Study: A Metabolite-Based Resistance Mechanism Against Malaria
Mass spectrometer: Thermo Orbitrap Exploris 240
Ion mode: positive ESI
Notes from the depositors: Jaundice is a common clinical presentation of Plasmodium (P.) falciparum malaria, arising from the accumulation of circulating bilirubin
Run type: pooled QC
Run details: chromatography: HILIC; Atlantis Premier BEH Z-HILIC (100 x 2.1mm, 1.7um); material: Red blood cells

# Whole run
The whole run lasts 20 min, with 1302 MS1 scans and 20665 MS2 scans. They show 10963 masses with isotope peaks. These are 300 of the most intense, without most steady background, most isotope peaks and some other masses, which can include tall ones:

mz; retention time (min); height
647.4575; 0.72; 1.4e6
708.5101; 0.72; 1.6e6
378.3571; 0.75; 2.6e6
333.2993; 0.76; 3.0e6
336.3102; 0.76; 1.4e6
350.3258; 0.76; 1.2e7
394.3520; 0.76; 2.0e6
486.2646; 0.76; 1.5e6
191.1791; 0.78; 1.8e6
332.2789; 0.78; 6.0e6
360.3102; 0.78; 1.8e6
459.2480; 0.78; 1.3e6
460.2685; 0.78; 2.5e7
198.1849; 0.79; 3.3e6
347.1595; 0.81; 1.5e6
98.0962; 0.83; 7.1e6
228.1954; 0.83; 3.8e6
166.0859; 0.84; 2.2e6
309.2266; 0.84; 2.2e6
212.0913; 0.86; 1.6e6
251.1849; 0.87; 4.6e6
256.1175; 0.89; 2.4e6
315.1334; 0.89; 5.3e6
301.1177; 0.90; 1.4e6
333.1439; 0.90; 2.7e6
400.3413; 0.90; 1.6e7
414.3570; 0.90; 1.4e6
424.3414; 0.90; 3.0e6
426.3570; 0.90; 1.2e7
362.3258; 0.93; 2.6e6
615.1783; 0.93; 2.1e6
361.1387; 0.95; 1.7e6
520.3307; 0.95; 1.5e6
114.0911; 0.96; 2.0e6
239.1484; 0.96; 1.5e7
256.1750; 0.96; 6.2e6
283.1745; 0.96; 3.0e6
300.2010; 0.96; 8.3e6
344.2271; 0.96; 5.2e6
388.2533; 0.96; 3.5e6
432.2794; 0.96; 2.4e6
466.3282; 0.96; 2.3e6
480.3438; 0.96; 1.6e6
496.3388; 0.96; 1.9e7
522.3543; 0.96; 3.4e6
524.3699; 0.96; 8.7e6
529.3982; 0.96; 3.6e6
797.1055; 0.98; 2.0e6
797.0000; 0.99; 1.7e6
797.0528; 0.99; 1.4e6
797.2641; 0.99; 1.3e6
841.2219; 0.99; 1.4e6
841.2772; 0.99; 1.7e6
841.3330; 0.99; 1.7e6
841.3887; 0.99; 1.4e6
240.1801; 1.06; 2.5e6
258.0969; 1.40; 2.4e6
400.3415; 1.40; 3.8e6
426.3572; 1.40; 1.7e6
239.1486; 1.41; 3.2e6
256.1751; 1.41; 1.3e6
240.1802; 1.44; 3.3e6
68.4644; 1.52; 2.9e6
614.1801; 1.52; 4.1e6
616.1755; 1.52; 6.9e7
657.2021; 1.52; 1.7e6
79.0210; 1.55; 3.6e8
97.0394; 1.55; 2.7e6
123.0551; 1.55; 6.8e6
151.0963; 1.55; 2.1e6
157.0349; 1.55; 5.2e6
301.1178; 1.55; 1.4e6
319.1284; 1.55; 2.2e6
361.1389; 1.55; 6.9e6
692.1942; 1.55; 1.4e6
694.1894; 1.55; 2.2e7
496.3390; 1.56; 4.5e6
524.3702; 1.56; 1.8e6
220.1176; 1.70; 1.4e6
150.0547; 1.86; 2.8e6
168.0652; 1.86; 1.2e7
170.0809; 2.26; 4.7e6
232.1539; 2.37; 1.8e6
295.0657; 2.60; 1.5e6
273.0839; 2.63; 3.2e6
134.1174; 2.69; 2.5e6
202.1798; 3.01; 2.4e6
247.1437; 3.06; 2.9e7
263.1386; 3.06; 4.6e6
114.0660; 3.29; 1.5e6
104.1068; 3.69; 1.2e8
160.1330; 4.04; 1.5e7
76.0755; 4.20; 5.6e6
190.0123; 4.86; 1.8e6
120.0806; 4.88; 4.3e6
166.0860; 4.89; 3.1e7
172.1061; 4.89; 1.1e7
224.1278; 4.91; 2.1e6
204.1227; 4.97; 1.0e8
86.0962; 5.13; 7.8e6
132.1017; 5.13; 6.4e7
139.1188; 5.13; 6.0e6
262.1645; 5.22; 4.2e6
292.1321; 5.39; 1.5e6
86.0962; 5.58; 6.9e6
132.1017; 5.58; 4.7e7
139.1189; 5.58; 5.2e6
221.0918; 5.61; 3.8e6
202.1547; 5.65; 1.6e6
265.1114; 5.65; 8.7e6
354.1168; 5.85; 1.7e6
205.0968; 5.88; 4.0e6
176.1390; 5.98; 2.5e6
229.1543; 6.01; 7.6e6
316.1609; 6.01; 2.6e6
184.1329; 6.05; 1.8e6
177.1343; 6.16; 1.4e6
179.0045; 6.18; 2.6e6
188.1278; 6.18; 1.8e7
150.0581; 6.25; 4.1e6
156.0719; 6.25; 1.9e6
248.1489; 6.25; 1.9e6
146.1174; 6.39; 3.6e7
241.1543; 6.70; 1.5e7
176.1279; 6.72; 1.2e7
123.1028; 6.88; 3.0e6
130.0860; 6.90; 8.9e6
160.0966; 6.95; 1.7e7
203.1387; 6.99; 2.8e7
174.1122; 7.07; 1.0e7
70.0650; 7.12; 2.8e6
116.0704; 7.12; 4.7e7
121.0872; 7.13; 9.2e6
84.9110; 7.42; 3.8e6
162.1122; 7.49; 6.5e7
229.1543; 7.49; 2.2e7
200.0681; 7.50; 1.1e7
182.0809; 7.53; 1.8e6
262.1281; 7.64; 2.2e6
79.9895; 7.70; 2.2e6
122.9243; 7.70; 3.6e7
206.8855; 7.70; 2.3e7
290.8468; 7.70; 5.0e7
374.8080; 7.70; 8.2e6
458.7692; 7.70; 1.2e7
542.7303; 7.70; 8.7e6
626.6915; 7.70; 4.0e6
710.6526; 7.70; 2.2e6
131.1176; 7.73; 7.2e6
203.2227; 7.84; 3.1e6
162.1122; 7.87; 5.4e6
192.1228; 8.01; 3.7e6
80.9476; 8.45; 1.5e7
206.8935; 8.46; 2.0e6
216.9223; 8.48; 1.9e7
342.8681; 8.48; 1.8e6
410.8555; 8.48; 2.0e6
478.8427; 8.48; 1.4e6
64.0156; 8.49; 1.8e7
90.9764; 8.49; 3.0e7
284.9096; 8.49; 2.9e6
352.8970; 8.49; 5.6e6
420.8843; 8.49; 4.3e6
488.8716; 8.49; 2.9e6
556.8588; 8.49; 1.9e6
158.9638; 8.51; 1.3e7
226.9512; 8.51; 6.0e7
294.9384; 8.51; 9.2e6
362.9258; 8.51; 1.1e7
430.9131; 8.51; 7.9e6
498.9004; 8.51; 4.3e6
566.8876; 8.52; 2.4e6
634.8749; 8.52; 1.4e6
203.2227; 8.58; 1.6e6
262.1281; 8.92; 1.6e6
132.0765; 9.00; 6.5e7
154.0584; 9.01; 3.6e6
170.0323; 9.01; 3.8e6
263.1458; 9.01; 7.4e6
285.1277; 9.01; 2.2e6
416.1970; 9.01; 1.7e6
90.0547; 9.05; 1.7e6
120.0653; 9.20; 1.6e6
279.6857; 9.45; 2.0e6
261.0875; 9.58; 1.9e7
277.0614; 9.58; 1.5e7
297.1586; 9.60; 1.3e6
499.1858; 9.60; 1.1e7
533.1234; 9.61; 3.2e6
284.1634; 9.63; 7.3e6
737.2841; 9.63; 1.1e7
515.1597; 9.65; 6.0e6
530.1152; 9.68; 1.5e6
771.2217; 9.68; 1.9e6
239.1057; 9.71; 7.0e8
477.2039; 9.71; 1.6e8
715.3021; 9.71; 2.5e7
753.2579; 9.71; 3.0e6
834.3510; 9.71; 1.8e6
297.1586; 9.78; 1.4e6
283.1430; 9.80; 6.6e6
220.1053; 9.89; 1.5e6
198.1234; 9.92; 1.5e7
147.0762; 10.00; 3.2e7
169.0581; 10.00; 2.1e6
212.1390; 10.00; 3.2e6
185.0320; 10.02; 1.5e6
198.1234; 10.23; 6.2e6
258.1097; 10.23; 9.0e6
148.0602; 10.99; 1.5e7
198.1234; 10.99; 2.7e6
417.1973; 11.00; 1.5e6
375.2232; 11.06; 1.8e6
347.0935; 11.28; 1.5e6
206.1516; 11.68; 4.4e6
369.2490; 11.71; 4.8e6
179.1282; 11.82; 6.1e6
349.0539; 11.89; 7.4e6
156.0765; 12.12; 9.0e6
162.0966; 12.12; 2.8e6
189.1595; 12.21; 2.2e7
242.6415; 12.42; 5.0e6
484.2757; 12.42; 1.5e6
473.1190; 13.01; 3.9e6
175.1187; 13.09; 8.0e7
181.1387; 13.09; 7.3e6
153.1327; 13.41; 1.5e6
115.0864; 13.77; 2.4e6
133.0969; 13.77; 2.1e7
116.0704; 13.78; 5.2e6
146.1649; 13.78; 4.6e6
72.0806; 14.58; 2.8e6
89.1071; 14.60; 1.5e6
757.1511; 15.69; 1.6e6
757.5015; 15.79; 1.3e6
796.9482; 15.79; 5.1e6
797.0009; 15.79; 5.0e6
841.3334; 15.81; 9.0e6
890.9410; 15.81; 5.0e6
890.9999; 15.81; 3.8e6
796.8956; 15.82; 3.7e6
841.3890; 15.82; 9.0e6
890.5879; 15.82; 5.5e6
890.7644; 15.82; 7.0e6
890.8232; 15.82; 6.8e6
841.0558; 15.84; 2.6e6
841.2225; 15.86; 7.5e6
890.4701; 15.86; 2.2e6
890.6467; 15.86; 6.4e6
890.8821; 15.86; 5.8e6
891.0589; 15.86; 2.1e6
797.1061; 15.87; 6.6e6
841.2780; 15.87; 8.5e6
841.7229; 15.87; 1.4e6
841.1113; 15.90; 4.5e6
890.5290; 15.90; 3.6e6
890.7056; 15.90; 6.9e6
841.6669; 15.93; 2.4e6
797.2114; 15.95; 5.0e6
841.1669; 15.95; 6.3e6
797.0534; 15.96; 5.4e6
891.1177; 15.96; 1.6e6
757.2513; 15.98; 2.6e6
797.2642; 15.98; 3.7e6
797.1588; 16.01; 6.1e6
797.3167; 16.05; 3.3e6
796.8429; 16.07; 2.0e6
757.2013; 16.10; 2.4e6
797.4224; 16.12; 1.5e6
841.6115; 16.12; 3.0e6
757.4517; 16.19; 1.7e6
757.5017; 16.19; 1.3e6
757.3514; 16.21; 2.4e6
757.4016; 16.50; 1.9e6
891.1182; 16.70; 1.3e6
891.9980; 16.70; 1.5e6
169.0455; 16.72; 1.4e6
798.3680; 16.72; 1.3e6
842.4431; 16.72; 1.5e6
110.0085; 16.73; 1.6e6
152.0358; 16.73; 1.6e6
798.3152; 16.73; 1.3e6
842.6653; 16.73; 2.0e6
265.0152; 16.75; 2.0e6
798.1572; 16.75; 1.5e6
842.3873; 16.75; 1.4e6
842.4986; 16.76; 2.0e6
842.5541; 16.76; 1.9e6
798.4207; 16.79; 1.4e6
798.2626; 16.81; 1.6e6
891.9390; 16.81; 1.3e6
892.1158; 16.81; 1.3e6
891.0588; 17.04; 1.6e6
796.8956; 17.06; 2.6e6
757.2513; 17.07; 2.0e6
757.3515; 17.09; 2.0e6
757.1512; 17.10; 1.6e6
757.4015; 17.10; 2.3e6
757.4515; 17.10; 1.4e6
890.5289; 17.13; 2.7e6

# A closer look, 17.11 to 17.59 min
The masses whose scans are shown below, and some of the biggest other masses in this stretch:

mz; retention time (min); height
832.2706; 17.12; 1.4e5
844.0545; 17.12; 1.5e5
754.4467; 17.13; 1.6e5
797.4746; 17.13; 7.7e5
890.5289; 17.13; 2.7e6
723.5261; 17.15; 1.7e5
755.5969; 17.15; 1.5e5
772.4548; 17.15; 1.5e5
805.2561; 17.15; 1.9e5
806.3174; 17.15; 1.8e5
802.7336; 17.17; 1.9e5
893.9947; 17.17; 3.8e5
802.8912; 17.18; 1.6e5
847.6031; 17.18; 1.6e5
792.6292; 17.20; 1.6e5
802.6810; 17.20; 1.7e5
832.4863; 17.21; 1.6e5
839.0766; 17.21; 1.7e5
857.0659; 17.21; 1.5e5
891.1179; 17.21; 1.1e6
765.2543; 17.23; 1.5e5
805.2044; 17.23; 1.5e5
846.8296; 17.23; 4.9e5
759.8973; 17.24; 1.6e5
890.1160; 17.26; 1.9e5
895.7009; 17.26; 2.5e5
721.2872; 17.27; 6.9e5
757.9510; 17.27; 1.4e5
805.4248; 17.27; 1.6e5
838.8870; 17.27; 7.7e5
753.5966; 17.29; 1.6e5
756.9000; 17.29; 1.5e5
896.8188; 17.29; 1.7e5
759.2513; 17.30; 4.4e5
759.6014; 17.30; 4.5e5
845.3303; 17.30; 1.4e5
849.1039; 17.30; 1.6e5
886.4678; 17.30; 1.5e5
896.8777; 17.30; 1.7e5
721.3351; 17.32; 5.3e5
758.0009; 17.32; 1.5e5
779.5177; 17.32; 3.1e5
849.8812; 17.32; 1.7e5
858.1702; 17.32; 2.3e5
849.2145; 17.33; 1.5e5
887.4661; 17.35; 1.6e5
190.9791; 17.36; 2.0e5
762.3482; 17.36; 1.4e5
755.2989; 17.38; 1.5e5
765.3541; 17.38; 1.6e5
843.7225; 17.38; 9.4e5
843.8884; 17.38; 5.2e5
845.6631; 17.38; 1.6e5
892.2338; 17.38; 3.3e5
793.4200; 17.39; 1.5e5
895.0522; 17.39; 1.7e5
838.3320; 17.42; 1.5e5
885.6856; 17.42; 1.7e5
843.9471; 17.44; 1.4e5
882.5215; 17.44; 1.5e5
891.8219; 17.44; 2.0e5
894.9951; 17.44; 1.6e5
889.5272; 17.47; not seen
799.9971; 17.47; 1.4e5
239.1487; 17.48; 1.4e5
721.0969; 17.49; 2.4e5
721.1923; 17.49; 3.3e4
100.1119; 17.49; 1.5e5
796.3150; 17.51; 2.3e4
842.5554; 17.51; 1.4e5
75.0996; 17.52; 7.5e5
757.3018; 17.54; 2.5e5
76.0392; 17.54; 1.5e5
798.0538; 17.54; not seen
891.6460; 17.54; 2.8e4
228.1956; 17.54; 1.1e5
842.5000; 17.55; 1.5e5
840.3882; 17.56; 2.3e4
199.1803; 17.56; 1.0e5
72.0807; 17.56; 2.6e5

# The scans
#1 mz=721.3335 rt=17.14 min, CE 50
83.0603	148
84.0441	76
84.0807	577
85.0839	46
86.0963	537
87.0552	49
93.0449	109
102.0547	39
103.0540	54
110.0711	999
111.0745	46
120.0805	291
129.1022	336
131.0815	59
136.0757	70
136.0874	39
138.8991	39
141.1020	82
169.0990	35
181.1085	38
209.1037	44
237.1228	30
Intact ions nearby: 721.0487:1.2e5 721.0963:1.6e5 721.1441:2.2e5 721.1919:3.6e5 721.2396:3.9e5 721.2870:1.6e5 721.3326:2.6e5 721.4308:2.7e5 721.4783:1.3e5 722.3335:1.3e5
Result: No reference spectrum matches. Tentative formulas, best first: C40H45N6O7+ 0.14. By mass alone: 129.1022 C6H13N2O+, 120.0805 C8H10N+, 110.0711 C5H8N3+, 86.0963 C5H12N+, 84.0807 C5H10N+. Commonly read as 120.0805 (phenylalanine immonium), 110.0711 (histidine immonium), 86.0963 (leucine or isoleucine immonium), though other structures fit. The spectrum may be mixed.

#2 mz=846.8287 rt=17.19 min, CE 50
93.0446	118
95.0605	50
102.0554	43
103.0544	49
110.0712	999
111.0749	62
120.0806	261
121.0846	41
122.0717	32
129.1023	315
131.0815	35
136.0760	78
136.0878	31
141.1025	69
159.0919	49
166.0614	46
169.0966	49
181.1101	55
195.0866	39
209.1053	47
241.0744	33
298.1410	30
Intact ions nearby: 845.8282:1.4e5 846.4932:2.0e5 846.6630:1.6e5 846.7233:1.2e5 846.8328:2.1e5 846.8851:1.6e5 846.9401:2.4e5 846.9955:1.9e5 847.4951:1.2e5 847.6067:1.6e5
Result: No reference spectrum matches. No formula scored well. By mass alone: 136.0760 C8H10NO+, 129.1023 C6H13N2O+, 120.0806 C8H10N+, 110.0712 C5H8N3+, 93.0446 C5H5N2+. Commonly read as 120.0806 (phenylalanine immonium), 110.0712 (histidine immonium), though other structures fit. The spectrum may be mixed.

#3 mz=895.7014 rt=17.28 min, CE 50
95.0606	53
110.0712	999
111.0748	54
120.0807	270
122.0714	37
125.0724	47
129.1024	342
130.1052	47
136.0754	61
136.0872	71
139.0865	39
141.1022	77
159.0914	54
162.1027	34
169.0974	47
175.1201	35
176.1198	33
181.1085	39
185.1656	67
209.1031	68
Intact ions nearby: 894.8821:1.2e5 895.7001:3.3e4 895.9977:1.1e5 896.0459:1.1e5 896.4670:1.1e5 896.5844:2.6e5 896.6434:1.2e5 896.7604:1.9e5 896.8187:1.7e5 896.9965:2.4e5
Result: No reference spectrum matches. No formula scored well. By mass alone: 141.1022 C7H13N2O+, 136.0872 C7H10N3+, 129.1024 C6H13N2O+, 120.0807 C8H10N+, 110.0712 C5H8N3+. Commonly read as 120.0807 (phenylalanine immonium), 110.0712 (histidine immonium), though other structures fit. The spectrum may be mixed.

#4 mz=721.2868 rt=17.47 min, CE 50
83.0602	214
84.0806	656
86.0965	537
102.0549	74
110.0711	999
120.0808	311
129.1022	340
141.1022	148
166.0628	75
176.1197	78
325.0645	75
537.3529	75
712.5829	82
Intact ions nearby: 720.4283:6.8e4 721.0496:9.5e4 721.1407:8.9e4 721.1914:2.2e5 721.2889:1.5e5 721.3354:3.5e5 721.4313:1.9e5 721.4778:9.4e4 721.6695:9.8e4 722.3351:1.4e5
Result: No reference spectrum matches. No formula scored well. By mass alone: 129.1022 C6H13N2O+, 120.0808 C8H10N+, 110.0711 C5H8N3+, 86.0965 C5H12N+, 84.0806 C5H10N+. Commonly read as 120.0808 (phenylalanine immonium), 110.0711 (histidine immonium), 86.0965 (leucine or isoleucine immonium), though other structures fit. The spectrum may be mixed.

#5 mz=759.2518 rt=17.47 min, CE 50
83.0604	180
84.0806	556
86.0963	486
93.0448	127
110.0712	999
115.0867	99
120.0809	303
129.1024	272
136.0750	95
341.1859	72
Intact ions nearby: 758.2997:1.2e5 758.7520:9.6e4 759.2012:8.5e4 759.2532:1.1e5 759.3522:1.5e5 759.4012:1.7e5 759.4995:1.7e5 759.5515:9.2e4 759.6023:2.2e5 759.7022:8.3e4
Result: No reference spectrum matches. No formula scored well. By mass alone: 129.1024 C6H13N2O+, 120.0809 C8H10N+, 110.0712 C5H8N3+, 86.0963 C5H12N+, 84.0806 C5H10N+. Commonly read as 120.0809 (phenylalanine immonium), 110.0712 (histidine immonium), 86.0963 (leucine or isoleucine immonium), though other structures fit. The spectrum may be mixed.

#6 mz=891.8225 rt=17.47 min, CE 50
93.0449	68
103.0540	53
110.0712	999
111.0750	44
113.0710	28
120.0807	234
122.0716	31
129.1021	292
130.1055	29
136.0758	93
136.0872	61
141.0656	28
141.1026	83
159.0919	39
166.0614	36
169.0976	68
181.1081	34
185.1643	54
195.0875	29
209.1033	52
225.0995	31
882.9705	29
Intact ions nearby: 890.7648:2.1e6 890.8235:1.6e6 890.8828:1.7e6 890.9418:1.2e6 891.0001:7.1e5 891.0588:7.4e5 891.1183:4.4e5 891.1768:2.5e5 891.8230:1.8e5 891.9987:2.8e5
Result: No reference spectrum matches. No formula scored well. By mass alone: 141.1026 C7H13N2O+, 136.0758 C8H10NO+, 129.1021 C6H13N2O+, 120.0807 C8H10N+, 110.0712 C5H8N3+. Commonly read as 120.0807 (phenylalanine immonium), 110.0712 (histidine immonium), though other structures fit. The spectrum may be mixed.

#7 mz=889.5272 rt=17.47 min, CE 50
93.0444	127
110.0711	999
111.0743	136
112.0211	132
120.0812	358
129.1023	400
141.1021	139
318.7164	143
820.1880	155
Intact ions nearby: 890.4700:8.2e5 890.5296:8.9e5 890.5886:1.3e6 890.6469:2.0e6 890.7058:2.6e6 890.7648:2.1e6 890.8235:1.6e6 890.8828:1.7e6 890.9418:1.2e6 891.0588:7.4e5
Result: Ion C46H69N10O8+, likely [M+H]+ of C46H68N10O8; structure open.

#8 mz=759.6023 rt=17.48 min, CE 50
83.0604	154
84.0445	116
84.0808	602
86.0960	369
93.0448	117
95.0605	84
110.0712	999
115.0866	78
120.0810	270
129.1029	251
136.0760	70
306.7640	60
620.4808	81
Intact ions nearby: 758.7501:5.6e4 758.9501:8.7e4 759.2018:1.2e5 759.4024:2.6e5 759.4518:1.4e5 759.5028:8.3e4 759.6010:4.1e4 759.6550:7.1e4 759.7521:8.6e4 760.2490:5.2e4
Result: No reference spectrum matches. No formula scored well. By mass alone: 120.0810 C8H10N+, 110.0712 C5H8N3+, 86.0960 C5H12N+, 84.0808 C5H10N+, 83.0604 C4H7N2+. Commonly read as 120.0810 (phenylalanine immonium), 110.0712 (histidine immonium), 86.0960 (leucine or isoleucine immonium), though other structures fit. The spectrum may be mixed.

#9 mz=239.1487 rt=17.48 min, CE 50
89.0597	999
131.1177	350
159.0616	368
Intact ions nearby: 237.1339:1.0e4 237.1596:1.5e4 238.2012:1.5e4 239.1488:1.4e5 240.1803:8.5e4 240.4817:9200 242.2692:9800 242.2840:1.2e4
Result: Ion C10H23O6+, likely [M+H]+ of C10H22O6; structure open.
Chance of each structure for C10H22O6 [M+H]+:
  pentaethylene glycol, OCCOCCOCCOCCOCCO 48%
  not listed 52%

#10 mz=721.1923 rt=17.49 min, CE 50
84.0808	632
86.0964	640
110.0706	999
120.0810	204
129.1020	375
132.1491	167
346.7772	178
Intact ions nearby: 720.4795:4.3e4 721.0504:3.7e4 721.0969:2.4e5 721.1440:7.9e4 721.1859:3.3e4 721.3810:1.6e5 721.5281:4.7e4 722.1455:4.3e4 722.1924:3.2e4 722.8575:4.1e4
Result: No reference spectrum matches. No formula scored well. By mass alone: 132.1491 C6H18N3+, 129.1020 C6H13N2O+, 120.0810 C8H10N+, 86.0964 C5H12N+, 84.0808 C5H10N+. Commonly read as 120.0810 (phenylalanine immonium), 86.0964 (leucine or isoleucine immonium), 84.0808 (lysine or pipecolate immonium), though other structures fit. The spectrum may be mixed.

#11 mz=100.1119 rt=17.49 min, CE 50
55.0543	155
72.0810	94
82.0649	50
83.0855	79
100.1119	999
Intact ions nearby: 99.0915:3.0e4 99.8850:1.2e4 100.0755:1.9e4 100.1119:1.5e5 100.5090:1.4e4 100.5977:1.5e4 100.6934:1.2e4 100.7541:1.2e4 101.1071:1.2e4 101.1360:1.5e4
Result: Ion C6H14N+, likely [M+H]+ of C6H13N; structure open. Class: Organonitrogen compounds. The spectrum may be mixed.
Chance of each structure for C6H13N [M+H]+:
  Cyclohexylamine, NC1CCCCC1 12%
  2,2,3,3-tetramethylaziridine, CC1(C)NC1(C)C 4%
  not listed 84%

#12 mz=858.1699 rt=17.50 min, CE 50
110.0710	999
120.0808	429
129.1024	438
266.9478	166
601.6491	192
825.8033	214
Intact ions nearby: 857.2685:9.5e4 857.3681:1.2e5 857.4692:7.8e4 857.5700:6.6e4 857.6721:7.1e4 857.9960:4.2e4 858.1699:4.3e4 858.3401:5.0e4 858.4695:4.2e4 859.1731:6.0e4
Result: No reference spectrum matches. No formula scored well. By mass alone: 129.1024 C6H13N2O+, 120.0808 C8H10N+, 110.0710 C5H8N3+. Commonly read as 120.0808 (phenylalanine immonium), 110.0710 (histidine immonium), though other structures fit. The spectrum may be mixed.

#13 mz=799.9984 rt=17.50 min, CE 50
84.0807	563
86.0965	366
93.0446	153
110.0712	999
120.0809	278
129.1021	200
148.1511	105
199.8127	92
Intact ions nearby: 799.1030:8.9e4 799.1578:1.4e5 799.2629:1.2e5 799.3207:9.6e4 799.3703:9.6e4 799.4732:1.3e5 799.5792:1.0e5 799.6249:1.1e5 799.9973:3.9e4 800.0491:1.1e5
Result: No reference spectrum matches. No formula scored well. By mass alone: 129.1021 C6H13N2O+, 120.0809 C8H10N+, 110.0712 C5H8N3+, 86.0965 C5H12N+, 84.0807 C5H10N+. Commonly read as 120.0809 (phenylalanine immonium), 110.0712 (histidine immonium), 86.0965 (leucine or isoleucine immonium), though other structures fit. The spectrum may be mixed.

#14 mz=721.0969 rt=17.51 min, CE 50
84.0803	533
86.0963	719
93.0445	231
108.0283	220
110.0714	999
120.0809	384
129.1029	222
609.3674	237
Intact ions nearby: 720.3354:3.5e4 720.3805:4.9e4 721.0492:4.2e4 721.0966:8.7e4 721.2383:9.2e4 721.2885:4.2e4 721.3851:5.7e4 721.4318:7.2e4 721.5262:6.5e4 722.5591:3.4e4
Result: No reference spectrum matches. No formula scored well. By mass alone: 120.0809 C8H10N+, 110.0714 C5H8N3+, 93.0445 C5H5N2+, 86.0963 C5H12N+, 84.0803 C5H10N+. Commonly read as 120.0809 (phenylalanine immonium), 110.0714 (histidine immonium), 86.0963 (leucine or isoleucine immonium), though other structures fit. The spectrum may be mixed.

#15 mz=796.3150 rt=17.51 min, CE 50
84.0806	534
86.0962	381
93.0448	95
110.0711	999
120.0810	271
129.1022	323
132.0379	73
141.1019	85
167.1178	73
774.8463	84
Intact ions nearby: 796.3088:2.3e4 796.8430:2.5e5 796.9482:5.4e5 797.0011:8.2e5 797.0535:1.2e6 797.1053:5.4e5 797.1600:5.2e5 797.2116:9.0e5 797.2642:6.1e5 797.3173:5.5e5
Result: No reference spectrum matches. No formula scored well. By mass alone: 129.1022 C6H13N2O+, 120.0810 C8H10N+, 110.0711 C5H8N3+, 86.0962 C5H12N+, 84.0806 C5H10N+. Commonly read as 120.0810 (phenylalanine immonium), 110.0711 (histidine immonium), 86.0962 (leucine or isoleucine immonium), though other structures fit. The spectrum may be mixed.

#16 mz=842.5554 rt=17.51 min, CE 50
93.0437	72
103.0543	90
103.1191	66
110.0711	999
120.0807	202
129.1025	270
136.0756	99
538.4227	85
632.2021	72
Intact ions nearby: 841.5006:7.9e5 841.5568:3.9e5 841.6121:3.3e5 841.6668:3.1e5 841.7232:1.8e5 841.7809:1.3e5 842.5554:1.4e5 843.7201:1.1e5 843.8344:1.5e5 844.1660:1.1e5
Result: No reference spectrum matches. No formula scored well. By mass alone: 136.0756 C8H10NO+, 129.1025 C6H13N2O+, 120.0807 C8H10N+, 110.0711 C5H8N3+, 103.0543 C8H7+. Commonly read as 120.0807 (phenylalanine immonium), 110.0711 (histidine immonium), though other structures fit. The spectrum may be mixed.

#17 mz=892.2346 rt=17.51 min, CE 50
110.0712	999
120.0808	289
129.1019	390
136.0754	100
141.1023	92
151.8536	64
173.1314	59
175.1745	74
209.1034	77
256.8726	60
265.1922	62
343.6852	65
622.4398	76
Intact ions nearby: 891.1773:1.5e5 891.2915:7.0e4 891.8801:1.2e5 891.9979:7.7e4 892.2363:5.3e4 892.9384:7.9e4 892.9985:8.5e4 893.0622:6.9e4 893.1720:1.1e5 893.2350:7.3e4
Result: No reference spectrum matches. No formula scored well. By mass alone: 141.1023 C7H13N2O+, 136.0754 C8H10NO+, 129.1019 C6H13N2O+, 120.0808 C8H10N+, 110.0712 C5H8N3+. Commonly read as 120.0808 (phenylalanine immonium), 110.0712 (histidine immonium), though other structures fit. The spectrum may be mixed.

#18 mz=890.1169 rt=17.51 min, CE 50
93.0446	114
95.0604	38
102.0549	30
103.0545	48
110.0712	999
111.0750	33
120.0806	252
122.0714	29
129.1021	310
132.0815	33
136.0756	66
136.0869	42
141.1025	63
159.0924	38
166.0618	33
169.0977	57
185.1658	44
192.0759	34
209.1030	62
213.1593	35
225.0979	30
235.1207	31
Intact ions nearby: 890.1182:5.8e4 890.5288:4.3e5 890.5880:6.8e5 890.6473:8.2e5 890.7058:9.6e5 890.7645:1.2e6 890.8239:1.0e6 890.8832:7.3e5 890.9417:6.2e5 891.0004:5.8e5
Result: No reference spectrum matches. No formula scored well. By mass alone: 136.0756 C8H10NO+, 129.1021 C6H13N2O+, 120.0806 C8H10N+, 110.0712 C5H8N3+, 93.0446 C5H5N2+. Commonly read as 120.0806 (phenylalanine immonium), 110.0712 (histidine immonium), though other structures fit. The spectrum may be mixed.

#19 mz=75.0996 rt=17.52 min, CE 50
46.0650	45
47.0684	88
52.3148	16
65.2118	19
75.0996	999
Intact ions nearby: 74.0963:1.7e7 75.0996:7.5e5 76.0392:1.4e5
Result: Ion formula C4H12N+; adduct and structure open. The selected precursor is its M+1 isotope peak.

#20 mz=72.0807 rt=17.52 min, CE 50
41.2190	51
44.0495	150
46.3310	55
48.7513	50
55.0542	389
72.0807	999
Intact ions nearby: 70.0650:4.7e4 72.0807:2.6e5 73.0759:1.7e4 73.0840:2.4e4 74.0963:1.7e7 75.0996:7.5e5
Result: Ion C4H10N+, likely [M+H]+ of C4H9N; structure open.
Chance of each structure:
  Pyrrolidine, C1CCNC1 as [M+H]+ 22%
  1-aminobutan-2-ol, CCC(O)CN as [M+H-H2O]+ 3%
  not listed 75%

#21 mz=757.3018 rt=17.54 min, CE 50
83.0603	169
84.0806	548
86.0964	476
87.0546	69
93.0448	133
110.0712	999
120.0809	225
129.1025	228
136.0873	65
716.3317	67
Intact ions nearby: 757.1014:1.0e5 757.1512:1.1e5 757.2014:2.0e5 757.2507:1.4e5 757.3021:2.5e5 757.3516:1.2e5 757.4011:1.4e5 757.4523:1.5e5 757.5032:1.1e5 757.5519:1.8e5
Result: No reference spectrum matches. No formula scored well. By mass alone: 129.1025 C6H13N2O+, 120.0809 C8H10N+, 110.0712 C5H8N3+, 86.0964 C5H12N+, 84.0806 C5H10N+. Commonly read as 120.0809 (phenylalanine immonium), 110.0712 (histidine immonium), 86.0964 (leucine or isoleucine immonium), though other structures fit. The spectrum may be mixed.

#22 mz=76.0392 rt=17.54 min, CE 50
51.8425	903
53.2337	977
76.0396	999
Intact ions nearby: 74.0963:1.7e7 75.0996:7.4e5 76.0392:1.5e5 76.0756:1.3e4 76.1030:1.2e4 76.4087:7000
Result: Ion formula C2H6NO2+; adduct and structure open. A better scan would help confirm this. Some main peaks are unassigned, so the spectrum may be mixed.

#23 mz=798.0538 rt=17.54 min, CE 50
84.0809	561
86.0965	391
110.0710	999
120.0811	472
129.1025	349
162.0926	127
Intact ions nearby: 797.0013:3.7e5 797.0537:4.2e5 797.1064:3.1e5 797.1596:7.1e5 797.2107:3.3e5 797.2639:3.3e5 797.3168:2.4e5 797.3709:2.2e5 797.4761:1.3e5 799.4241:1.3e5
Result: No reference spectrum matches. No formula scored well. By mass alone: 129.1025 C6H13N2O+, 110.0710 C5H8N3+, 86.0965 C5H12N+, 84.0809 C5H10N+. Commonly read as 110.0710 (histidine immonium), 86.0965 (leucine or isoleucine immonium), 84.0809 (lysine or pipecolate immonium), though other structures fit.

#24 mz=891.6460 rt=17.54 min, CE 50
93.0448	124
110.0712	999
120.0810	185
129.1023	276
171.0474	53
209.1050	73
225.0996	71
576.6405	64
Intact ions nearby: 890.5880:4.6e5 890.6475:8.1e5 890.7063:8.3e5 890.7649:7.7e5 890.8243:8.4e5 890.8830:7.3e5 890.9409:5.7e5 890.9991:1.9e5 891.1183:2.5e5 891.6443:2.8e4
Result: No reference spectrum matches. No formula scored well. By mass alone: 129.1023 C6H13N2O+, 120.0810 C8H10N+, 110.0712 C5H8N3+, 93.0448 C5H5N2+. Commonly read as 120.0810 (phenylalanine immonium), 110.0712 (histidine immonium), though other structures fit. The spectrum may be mixed.

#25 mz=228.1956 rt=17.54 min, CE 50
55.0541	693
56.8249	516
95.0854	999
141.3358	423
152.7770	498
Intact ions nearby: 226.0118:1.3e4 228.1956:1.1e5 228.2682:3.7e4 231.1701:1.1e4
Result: Ion formula C13H26NO2+; adduct and structure open. A better scan would help confirm this.

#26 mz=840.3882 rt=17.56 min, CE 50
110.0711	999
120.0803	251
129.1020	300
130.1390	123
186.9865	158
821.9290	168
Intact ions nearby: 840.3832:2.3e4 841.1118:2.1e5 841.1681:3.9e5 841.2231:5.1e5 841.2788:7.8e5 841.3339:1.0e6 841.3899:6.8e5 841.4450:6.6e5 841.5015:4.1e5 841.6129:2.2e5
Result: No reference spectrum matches. No formula scored well. By mass alone: 129.1020 C6H13N2O+, 120.0803 C8H10N+, 110.0711 C5H8N3+. Commonly read as 120.0803 (phenylalanine immonium), 110.0711 (histidine immonium), though other structures fit. The spectrum may be mixed.

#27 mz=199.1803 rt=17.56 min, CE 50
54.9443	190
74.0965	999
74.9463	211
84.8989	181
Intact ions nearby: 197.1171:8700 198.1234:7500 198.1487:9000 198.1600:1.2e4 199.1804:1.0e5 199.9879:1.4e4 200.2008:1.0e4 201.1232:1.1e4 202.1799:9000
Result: Ion C11H23N2O+, likely [M+H]+ of C11H22N2O; structure open.

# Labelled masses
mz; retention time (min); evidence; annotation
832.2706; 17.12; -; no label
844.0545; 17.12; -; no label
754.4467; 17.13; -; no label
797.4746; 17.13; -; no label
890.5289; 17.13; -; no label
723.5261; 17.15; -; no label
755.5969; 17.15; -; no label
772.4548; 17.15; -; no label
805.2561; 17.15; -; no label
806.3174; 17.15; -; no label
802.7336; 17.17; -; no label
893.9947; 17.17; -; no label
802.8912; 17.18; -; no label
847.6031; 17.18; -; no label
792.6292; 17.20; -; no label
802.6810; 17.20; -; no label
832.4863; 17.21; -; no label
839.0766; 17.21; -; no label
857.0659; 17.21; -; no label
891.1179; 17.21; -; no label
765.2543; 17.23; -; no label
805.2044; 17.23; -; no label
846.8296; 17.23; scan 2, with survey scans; probably an isotope peak of 846.4937
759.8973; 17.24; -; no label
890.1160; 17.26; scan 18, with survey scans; probably an isotope peak of 888.1148
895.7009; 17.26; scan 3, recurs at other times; no label (perhaps background, or a peak's tail)
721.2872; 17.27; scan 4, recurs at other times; no label (perhaps background, or a peak's tail)
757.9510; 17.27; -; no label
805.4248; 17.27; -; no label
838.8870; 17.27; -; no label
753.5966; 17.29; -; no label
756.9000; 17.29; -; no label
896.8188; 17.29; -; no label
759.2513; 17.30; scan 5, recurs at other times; no label (perhaps background, or a peak's tail)
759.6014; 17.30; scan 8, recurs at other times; no label (perhaps background, or a peak's tail)
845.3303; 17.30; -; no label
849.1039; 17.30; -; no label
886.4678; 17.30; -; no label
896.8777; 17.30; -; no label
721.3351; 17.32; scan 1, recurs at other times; no label (perhaps background, or a peak's tail)
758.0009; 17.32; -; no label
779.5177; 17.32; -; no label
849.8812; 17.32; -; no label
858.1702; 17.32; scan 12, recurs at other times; no label (perhaps background, or a peak's tail)
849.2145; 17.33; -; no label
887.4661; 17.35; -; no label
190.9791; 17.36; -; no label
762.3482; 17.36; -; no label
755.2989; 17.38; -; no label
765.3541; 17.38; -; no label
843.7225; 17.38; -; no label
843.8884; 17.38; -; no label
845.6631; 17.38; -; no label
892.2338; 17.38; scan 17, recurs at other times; no label (perhaps background, or a peak's tail)
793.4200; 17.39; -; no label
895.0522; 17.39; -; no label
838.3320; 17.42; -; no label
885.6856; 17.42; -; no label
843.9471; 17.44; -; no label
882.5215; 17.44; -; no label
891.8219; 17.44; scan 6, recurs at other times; no label (perhaps background, or a peak's tail)
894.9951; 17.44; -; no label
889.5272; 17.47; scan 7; probably C46H68N10O8 [M+H]+ (not in the survey scan, so doubtful)
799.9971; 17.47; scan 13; no label
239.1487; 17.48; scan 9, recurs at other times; probably C10H22O6 [M+H]+ (perhaps background, or a peak's tail)
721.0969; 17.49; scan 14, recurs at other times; no label (perhaps background, or a peak's tail)
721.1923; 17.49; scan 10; no label
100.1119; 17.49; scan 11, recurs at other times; probably C6H13N [M+H]+ (the spectrum may be mixed) (perhaps background, or a peak's tail)
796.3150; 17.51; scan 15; no label
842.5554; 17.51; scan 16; no label
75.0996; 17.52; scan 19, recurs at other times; perhaps an isotope peak of C4H12N+ (perhaps background, or a peak's tail)
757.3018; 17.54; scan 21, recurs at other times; no label (perhaps background, or a peak's tail)
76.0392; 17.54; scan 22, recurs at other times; probably C2H6NO2+ (the spectrum may be mixed) (perhaps background, or a peak's tail)
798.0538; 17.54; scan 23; no label
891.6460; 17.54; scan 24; no label
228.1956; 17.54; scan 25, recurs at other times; probably C13H26NO2+ (perhaps background, or a peak's tail)
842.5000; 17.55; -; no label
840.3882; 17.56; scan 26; no label
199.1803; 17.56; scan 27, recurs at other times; probably C11H22N2O [M+H]+ (perhaps background, or a peak's tail)
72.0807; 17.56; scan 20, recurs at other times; probably C4H9N [M+H]+ (perhaps background, or a peak's tail)